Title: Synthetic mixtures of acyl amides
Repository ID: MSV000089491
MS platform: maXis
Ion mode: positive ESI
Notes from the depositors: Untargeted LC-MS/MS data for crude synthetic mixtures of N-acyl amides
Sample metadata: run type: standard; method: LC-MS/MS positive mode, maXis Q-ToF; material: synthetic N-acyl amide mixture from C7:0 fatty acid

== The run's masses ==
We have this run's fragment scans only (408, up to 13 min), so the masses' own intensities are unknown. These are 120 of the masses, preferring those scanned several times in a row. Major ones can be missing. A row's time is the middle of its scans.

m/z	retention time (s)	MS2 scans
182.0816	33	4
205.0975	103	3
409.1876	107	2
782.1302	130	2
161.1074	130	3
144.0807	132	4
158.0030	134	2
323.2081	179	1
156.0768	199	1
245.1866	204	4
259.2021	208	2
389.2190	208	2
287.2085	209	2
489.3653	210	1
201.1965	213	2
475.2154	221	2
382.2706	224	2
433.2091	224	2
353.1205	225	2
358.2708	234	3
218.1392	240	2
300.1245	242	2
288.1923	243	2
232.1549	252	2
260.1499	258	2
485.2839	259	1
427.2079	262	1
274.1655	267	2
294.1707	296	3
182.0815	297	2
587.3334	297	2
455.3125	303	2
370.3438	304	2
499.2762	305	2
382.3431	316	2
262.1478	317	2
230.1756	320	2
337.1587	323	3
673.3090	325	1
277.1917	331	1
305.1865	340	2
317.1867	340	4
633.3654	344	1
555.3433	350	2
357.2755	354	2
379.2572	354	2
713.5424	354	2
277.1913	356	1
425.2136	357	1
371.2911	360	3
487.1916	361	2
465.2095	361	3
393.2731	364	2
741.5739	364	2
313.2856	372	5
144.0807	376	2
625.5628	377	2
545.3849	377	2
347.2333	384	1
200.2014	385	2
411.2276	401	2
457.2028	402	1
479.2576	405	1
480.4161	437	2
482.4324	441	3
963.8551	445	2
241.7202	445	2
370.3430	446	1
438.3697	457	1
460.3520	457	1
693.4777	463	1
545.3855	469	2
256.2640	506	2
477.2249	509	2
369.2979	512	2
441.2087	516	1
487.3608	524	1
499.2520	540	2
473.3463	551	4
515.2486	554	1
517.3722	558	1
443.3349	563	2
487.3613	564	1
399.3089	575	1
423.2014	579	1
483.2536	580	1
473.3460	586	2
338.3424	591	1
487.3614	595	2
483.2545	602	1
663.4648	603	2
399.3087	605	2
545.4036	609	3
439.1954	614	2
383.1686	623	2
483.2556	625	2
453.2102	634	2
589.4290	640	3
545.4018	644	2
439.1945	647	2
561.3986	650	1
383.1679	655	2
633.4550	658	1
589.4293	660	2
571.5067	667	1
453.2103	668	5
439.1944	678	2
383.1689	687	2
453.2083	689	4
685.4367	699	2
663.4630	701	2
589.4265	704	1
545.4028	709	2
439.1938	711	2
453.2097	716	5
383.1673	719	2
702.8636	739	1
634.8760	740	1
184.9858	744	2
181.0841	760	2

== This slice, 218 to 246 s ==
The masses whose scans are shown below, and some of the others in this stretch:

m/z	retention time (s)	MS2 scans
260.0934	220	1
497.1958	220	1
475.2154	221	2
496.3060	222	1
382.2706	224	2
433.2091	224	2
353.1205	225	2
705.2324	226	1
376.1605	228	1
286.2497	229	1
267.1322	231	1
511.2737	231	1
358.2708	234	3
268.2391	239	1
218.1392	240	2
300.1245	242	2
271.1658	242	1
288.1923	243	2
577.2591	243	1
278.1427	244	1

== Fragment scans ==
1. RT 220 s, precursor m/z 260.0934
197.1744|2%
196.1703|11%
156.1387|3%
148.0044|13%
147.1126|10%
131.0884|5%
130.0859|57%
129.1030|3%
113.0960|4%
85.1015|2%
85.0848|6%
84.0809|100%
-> Ion formula probably C9H19NNaO4S+. Confidence 0.66.
Assigned peaks:
m/z 148.0044 C2H7NNaO3S+
m/z 130.0859 C6H12NO2+
m/z 113.0960 C7H13O+
m/z 84.0809 C5H10N+

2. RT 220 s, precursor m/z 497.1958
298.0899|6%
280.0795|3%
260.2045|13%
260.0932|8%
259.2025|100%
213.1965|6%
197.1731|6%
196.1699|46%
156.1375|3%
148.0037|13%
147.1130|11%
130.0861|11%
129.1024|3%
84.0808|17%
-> Fragments with one fitting formula: 147.1130 C6H15N2O2+, 130.0861 C6H12NO2+, 84.0808 C5H10N+.

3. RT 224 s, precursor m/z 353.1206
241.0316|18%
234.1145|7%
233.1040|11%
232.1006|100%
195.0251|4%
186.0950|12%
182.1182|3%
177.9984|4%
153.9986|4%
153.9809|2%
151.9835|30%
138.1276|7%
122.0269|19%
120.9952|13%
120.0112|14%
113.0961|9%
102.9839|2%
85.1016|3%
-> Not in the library, but it fragments like a known compound (CCCCCC(C)NC(CSSCC(N)C(=O)O)C(=O)O) offset by +13.9793 = +O -H2. Ion C13H25N2O5S2+, neutral C13H24N2O5S2. The scaffold is a hypothesis.
Assigned peaks:
m/z 241.0316 C6H13N2O4S2+
m/z 232.1006 C10H18NO3S+
m/z 195.0251 C5H11N2O2S2+
m/z 186.0950 C9H16NOS+
m/z 177.9984 C5H8NO2S2+
m/z 153.9986 C3H8NO2S2+
m/z 151.9835 C3H6NO2S2+
m/z 122.0269 C3H8NO2S+
m/z 120.0112 C3H6NO2S+

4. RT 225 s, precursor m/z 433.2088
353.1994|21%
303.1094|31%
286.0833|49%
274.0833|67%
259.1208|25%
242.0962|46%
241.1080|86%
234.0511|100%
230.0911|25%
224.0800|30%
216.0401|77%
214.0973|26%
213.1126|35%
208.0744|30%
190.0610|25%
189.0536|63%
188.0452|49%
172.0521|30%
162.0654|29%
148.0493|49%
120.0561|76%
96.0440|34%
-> Ranked ion formulas (unconfirmed): C21H29N4O6+ 0.16. Fragments with one fitting formula: 120.0561 C6H6N3+, 96.0440 C5H6NO+.

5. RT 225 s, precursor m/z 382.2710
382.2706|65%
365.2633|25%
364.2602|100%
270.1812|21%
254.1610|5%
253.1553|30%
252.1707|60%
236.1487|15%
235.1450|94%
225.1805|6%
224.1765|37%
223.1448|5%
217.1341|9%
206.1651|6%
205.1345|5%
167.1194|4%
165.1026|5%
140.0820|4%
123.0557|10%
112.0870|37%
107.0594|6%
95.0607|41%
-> Likely formula C20H35N3O4 ([M+H]+, ion C20H36N3O4+). Confidence 0.77.
Assigned peaks:
m/z 382.2706 precursor
m/z 364.2602 C20H34N3O3+ (H2O lost)
m/z 270.1812 C13H24N3O3+
m/z 253.1553 C13H21N2O3+
m/z 252.1707 C13H22N3O2+
m/z 235.1450 C13H19N2O2+
m/z 224.1765 C12H22N3O+
m/z 223.1448 C12H19N2O2+
m/z 206.1651 C12H20N3+
m/z 205.1345 C12H17N2O+
m/z 165.1026 C9H13N2O+
m/z 140.0820 C6H10N3O+
m/z 123.0557 C6H7N2O+
m/z 112.0870 C5H10N3+
m/z 95.0607 C5H7N2+

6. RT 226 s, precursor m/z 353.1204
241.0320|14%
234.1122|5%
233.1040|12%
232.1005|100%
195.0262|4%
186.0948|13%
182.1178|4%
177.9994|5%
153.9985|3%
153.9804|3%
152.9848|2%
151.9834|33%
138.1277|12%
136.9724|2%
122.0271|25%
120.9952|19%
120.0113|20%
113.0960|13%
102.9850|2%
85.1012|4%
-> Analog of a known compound (CCCCCC(C)NC(CSSCC(N)C(=O)O)C(=O)O); mass difference +13.9793, +O -H2. Ion C13H25N2O5S2+, neutral C13H24N2O5S2. The formula is firmer than the structure.
Assigned peaks:
m/z 241.0320 C6H13N2O4S2+
m/z 232.1005 C10H18NO3S+
m/z 195.0262 C5H11N2O2S2+
m/z 186.0948 C9H16NOS+
m/z 177.9994 C5H8NO2S2+
m/z 153.9985 C3H8NO2S2+
m/z 151.9834 C3H6NO2S2+
m/z 122.0271 C3H8NO2S+
m/z 120.0113 C3H6NO2S+

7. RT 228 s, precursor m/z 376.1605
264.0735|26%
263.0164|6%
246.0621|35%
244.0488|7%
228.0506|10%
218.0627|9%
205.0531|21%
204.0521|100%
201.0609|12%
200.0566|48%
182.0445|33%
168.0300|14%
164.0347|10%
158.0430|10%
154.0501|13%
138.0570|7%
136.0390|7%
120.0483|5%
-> Fragments with one fitting formula: 154.0501 C7H8NO3+, 136.0390 C7H6NO2+.

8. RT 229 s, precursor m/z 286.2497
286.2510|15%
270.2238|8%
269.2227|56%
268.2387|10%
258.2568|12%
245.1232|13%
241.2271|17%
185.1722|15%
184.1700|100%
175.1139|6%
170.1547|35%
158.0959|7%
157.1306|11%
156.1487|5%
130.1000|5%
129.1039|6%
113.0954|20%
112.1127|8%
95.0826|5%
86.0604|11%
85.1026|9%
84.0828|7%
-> Likely formula C15H31N3O2 ([M+H]+, ion C15H32N3O2+). Confidence 0.75.
Assigned peaks:
m/z 286.2510 precursor
m/z 269.2227 C15H29N2O2+ (NH3 lost)
m/z 268.2387 C15H30N3O+ (H2O lost)
m/z 241.2271 C14H29N2O+ (CH3NO lost)
m/z 184.1700 C11H22NO+
m/z 170.1547 C10H20NO+
m/z 156.1487 C8H18N3+
m/z 113.0954 C7H13O+
m/z 112.1127 C7H14N+
m/z 86.0604 C4H8NO+

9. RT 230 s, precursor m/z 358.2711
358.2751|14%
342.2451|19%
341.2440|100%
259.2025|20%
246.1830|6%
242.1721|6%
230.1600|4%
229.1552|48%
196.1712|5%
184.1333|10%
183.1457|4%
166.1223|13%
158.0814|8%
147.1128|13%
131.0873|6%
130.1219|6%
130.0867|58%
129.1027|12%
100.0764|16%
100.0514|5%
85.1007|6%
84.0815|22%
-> Ion formula probably C18H36N3O4+. Confidence 0.78.
Assigned peaks:
m/z 341.2440 C18H33N2O4+ (NH3 lost)
m/z 259.2025 C13H27N2O3+ (C5H9NO lost)
m/z 229.1552 C11H21N2O3+
m/z 184.1333 C10H18NO2+
m/z 166.1223 C10H16NO+
m/z 158.0814 C7H12NO3+
m/z 147.1128 C6H15N2O2+
m/z 130.1219 C7H16NO+
m/z 130.0867 C6H12NO2+
m/z 129.1027 C6H13N2O+
m/z 100.0764 C5H10NO+
m/z 100.0514 C3H6N3O+
m/z 85.1007 C6H13+
m/z 84.0815 C5H10N+

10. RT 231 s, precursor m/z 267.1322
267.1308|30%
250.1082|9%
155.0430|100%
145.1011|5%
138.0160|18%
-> Likely formula C11H20N2O4 ([M+Na]+, ion C11H20N2NaO4+). Confidence 0.74. Likely class: Carboxylic acids and derivatives.
Assigned peaks:
m/z 267.1308 precursor
m/z 155.0430 C4H8N2NaO3+
m/z 145.1011 C11H13+
m/z 138.0160 C4H5NNaO3+

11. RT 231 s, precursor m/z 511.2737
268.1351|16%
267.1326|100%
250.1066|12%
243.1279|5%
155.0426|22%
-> Appears at about the same time as scan 10, and together they fit one molecule, C11H20N2O4, as [M+Na]+ there and [2M+Na]+ here. That would make the ion C22H40N4NaO8+.
Assigned peaks:
m/z 267.1326 C11H20N2NaO4+
m/z 155.0426 C4H8N2NaO3+

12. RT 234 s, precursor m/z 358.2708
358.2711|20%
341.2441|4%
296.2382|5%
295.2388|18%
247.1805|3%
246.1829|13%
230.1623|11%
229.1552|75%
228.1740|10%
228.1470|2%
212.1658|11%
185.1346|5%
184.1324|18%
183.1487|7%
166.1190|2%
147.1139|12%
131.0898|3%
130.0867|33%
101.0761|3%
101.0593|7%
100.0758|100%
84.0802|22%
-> Ion formula probably C18H36N3O4+. Confidence 0.64. Likely class: Carboxylic acids and derivatives.
Assigned peaks:
m/z 358.2711 precursor
m/z 341.2441 C18H33N2O4+ (NH3 lost)
m/z 295.2388 C17H31N2O2+ (CH5NO2 lost)
m/z 229.1552 C11H21N2O3+
m/z 228.1740 C16H22N+
m/z 184.1324 C10H18NO2+
m/z 183.1487 C10H19N2O+
m/z 130.0867 C6H12NO2+
m/z 101.0593 C5H9O2+
m/z 100.0758 C5H10NO+
m/z 84.0802 C5H10N+

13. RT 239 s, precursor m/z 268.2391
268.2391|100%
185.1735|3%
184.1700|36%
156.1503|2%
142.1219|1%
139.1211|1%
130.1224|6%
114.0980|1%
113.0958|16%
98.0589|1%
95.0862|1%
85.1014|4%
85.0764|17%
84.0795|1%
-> Ranked ion formulas (unconfirmed): C15H30N3O+ 0.68. If C15H30N3O+: fragments: 184.1700 C11H22NO+, 156.1503 C8H18N3+, 130.1224 C7H16NO+, 113.0958 C7H13O+, 85.1014 C6H13+, 85.0764 C4H9N2+.

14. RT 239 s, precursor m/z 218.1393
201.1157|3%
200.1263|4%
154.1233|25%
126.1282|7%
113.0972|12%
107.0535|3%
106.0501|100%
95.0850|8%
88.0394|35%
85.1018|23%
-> Ion formula C10H20NO4+; adduct and structure open. Confidence 1.00. Likely class: Carboxylic acids and derivatives.
Assigned peaks:
m/z 154.1233 C9H16NO+ (CH2O2 + H2O lost)
m/z 126.1282 C8H16N+ (C2H4O4 lost)
m/z 106.0501 C3H8NO3+
m/z 95.0850 C7H11+
m/z 88.0394 C3H6NO2+
m/z 85.1018 C6H13+

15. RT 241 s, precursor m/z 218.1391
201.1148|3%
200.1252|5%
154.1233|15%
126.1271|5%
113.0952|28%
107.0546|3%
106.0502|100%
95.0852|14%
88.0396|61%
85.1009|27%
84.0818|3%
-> Ion formula C10H20NO4+; adduct and structure open. Confidence 1.00. Likely class: Carboxylic acids and derivatives.
Assigned peaks:
m/z 154.1233 C9H16NO+ (CH2O2 + H2O lost)
m/z 126.1271 C8H16N+ (C2H4O4 lost)
m/z 113.0952 C7H13O+
m/z 106.0502 C3H8NO3+
m/z 95.0852 C7H11+
m/z 88.0396 C3H6NO2+
m/z 85.1009 C6H13+

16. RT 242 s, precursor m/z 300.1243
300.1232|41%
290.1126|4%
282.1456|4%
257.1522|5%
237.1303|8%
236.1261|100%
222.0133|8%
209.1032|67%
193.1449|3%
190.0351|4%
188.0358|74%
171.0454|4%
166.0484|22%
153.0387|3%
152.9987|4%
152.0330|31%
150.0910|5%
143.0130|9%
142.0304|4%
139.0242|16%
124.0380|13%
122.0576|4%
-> Likely formula C12H23NO4S ([M+Na]+, ion C12H23NNaO4S+). This ion alone may not settle the call. Confidence 0.91.
Assigned peaks:
m/z 300.1232 precursor
m/z 236.1261 C11H19NNaO3+ (CH4OS lost)
m/z 188.0358 C5H11NNaO3S+
m/z 171.0454 C6H12NaO2S+
m/z 166.0484 C6H9NNaO3+
m/z 150.0910 C9H12NO+

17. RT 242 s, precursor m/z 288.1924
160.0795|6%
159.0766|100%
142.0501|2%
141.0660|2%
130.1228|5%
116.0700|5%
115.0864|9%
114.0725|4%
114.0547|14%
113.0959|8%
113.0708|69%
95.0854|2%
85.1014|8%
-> C13H25N3O4, seen as [M+H]+. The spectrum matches Citrulline-C7:0, CCCCCCC(=O)NC(CCCNC(N)=O)C(=O)O (MSI level 2).
Assigned peaks:
m/z 159.0766 C6H11N2O3+
m/z 142.0501 C6H8NO3+
m/z 141.0660 C6H9N2O2+
m/z 130.1228 C7H16NO+
m/z 116.0700 C5H10NO2+
m/z 115.0864 C5H11N2O+
m/z 114.0547 C5H8NO2+
m/z 113.0959 C7H13O+
m/z 113.0708 C5H9N2O+
m/z 95.0854 C7H11+
m/z 85.1014 C6H13+

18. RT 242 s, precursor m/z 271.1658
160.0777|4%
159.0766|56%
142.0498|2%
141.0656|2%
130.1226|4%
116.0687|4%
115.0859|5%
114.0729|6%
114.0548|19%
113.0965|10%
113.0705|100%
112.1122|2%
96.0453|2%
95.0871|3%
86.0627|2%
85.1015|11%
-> Ion formula C13H23N2O4+; adduct and structure open. Confidence 0.94. Likely class: Carboxylic acids and derivatives.
Assigned peaks:
m/z 159.0766 C6H11N2O3+
m/z 130.1226 C7H16NO+
m/z 115.0859 C5H11N2O+
m/z 114.0548 C5H8NO2+
m/z 113.0965 C7H13O+
m/z 113.0705 C5H9N2O+
m/z 85.1015 C6H13+

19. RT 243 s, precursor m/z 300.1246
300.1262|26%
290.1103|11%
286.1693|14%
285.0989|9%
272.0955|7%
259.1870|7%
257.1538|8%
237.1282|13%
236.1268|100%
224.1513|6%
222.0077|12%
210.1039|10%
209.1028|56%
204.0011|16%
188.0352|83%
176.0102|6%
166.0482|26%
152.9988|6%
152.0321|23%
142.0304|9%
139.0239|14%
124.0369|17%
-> Likely formula C12H23NO4S ([M+Na]+, ion C12H23NNaO4S+). This ion alone may not settle the call. Confidence 0.92.
Assigned peaks:
m/z 300.1262 precursor
m/z 236.1268 C11H19NNaO3+ (CH4OS lost)
m/z 188.0352 C5H11NNaO3S+
m/z 166.0482 C6H9NNaO3+
m/z 152.9988 C5H6NaO2S+
m/z 152.0321 C5H7NNaO3+
m/z 142.0304 C4H9NNaOS+
m/z 124.0369 C4H7NNaO2+

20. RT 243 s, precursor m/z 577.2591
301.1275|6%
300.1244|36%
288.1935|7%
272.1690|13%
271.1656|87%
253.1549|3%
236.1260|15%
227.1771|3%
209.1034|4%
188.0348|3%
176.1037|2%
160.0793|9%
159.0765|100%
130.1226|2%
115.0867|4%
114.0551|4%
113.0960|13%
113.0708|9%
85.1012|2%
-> Appears at about the same time as scan 16, and together they fit one molecule, C12H23NO4S, as [M+Na]+ there and [2M+Na]+ here. Without that clue: Fragments with one fitting formula: 159.0765 C6H11N2O3+, 113.0960 C7H13O+, 113.0708 C5H9N2O+.

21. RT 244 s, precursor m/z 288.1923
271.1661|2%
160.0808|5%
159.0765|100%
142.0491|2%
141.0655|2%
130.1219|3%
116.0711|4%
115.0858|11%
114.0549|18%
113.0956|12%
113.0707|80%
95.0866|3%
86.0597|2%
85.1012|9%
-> Putatively Citrulline-C7:0 (C13H25N3O4, [M+H]+): CCCCCCC(=O)NC(CCCNC(N)=O)C(=O)O.
Assigned peaks:
m/z 271.1661 C13H23N2O4+ (NH3 lost)
m/z 159.0765 C6H11N2O3+
m/z 142.0491 C6H8NO3+
m/z 141.0655 C6H9N2O2+
m/z 130.1219 C7H16NO+
m/z 116.0711 C5H10NO2+
m/z 115.0858 C5H11N2O+
m/z 114.0549 C5H8NO2+
m/z 113.0956 C7H13O+
m/z 113.0707 C5H9N2O+
m/z 86.0597 C4H8NO+
m/z 85.1012 C6H13+

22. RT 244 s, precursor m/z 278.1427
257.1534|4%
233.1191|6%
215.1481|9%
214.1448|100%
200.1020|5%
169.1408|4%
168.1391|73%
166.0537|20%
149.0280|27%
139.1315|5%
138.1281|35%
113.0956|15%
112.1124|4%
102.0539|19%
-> Elutes with scan 16, and together they fit one molecule, C12H23NO4S, as [M+Na]+ there and [M+H]+ here. So this ion is probably C12H24NO4S+.
Assigned peaks:
m/z 214.1448 C11H20NO3+ (CH4OS lost)
m/z 168.1391 C10H18NO+
m/z 166.0537 C5H12NO3S+
m/z 138.1281 C9H16N+
m/z 113.0956 C7H13O+
m/z 112.1124 C7H14N+

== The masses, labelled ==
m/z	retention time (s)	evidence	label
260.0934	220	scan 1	tentatively C9H19NNaO4S+
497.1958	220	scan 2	unknown
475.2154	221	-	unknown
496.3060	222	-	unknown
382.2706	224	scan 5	probably C20H35N3O4 [M+H]+
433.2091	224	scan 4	unknown
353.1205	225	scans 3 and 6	C13H25N2O5S2+
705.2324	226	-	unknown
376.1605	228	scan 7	unknown
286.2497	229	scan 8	probably C15H31N3O2 [M+H]+
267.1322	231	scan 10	probably C11H20N2O4 [M+Na]+
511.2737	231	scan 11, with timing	probably [2M+Na]+ of the molecule that gives 267.1322 (C11H20N2O4)
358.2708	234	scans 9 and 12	tentatively C18H36N3O4+
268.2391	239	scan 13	unknown
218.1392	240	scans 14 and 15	C10H20NO4+
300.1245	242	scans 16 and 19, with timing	probably [M+Na]+ of the molecule that gives 278.1427 (C12H23NO4S)
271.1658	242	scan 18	C13H23N2O4+
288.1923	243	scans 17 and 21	putatively Citrulline-C7:0, C13H25N3O4 [M+H]+
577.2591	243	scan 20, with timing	probably [2M+Na]+ of the molecule that gives 278.1427 (C12H23NO4S)
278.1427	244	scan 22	probably C12H23NO4S [M+H]+

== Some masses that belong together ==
- At 231 s, 2 masses probably come from one molecule, C11H20N2O4: 267.1322 [M+Na]+ and 511.2737 [2M+Na]+.
- At 244 s, 3 masses probably come from one molecule, C12H23NO4S: 278.1427 [M+H]+, 300.1245 [M+Na]+ and 577.2591 [2M+Na]+.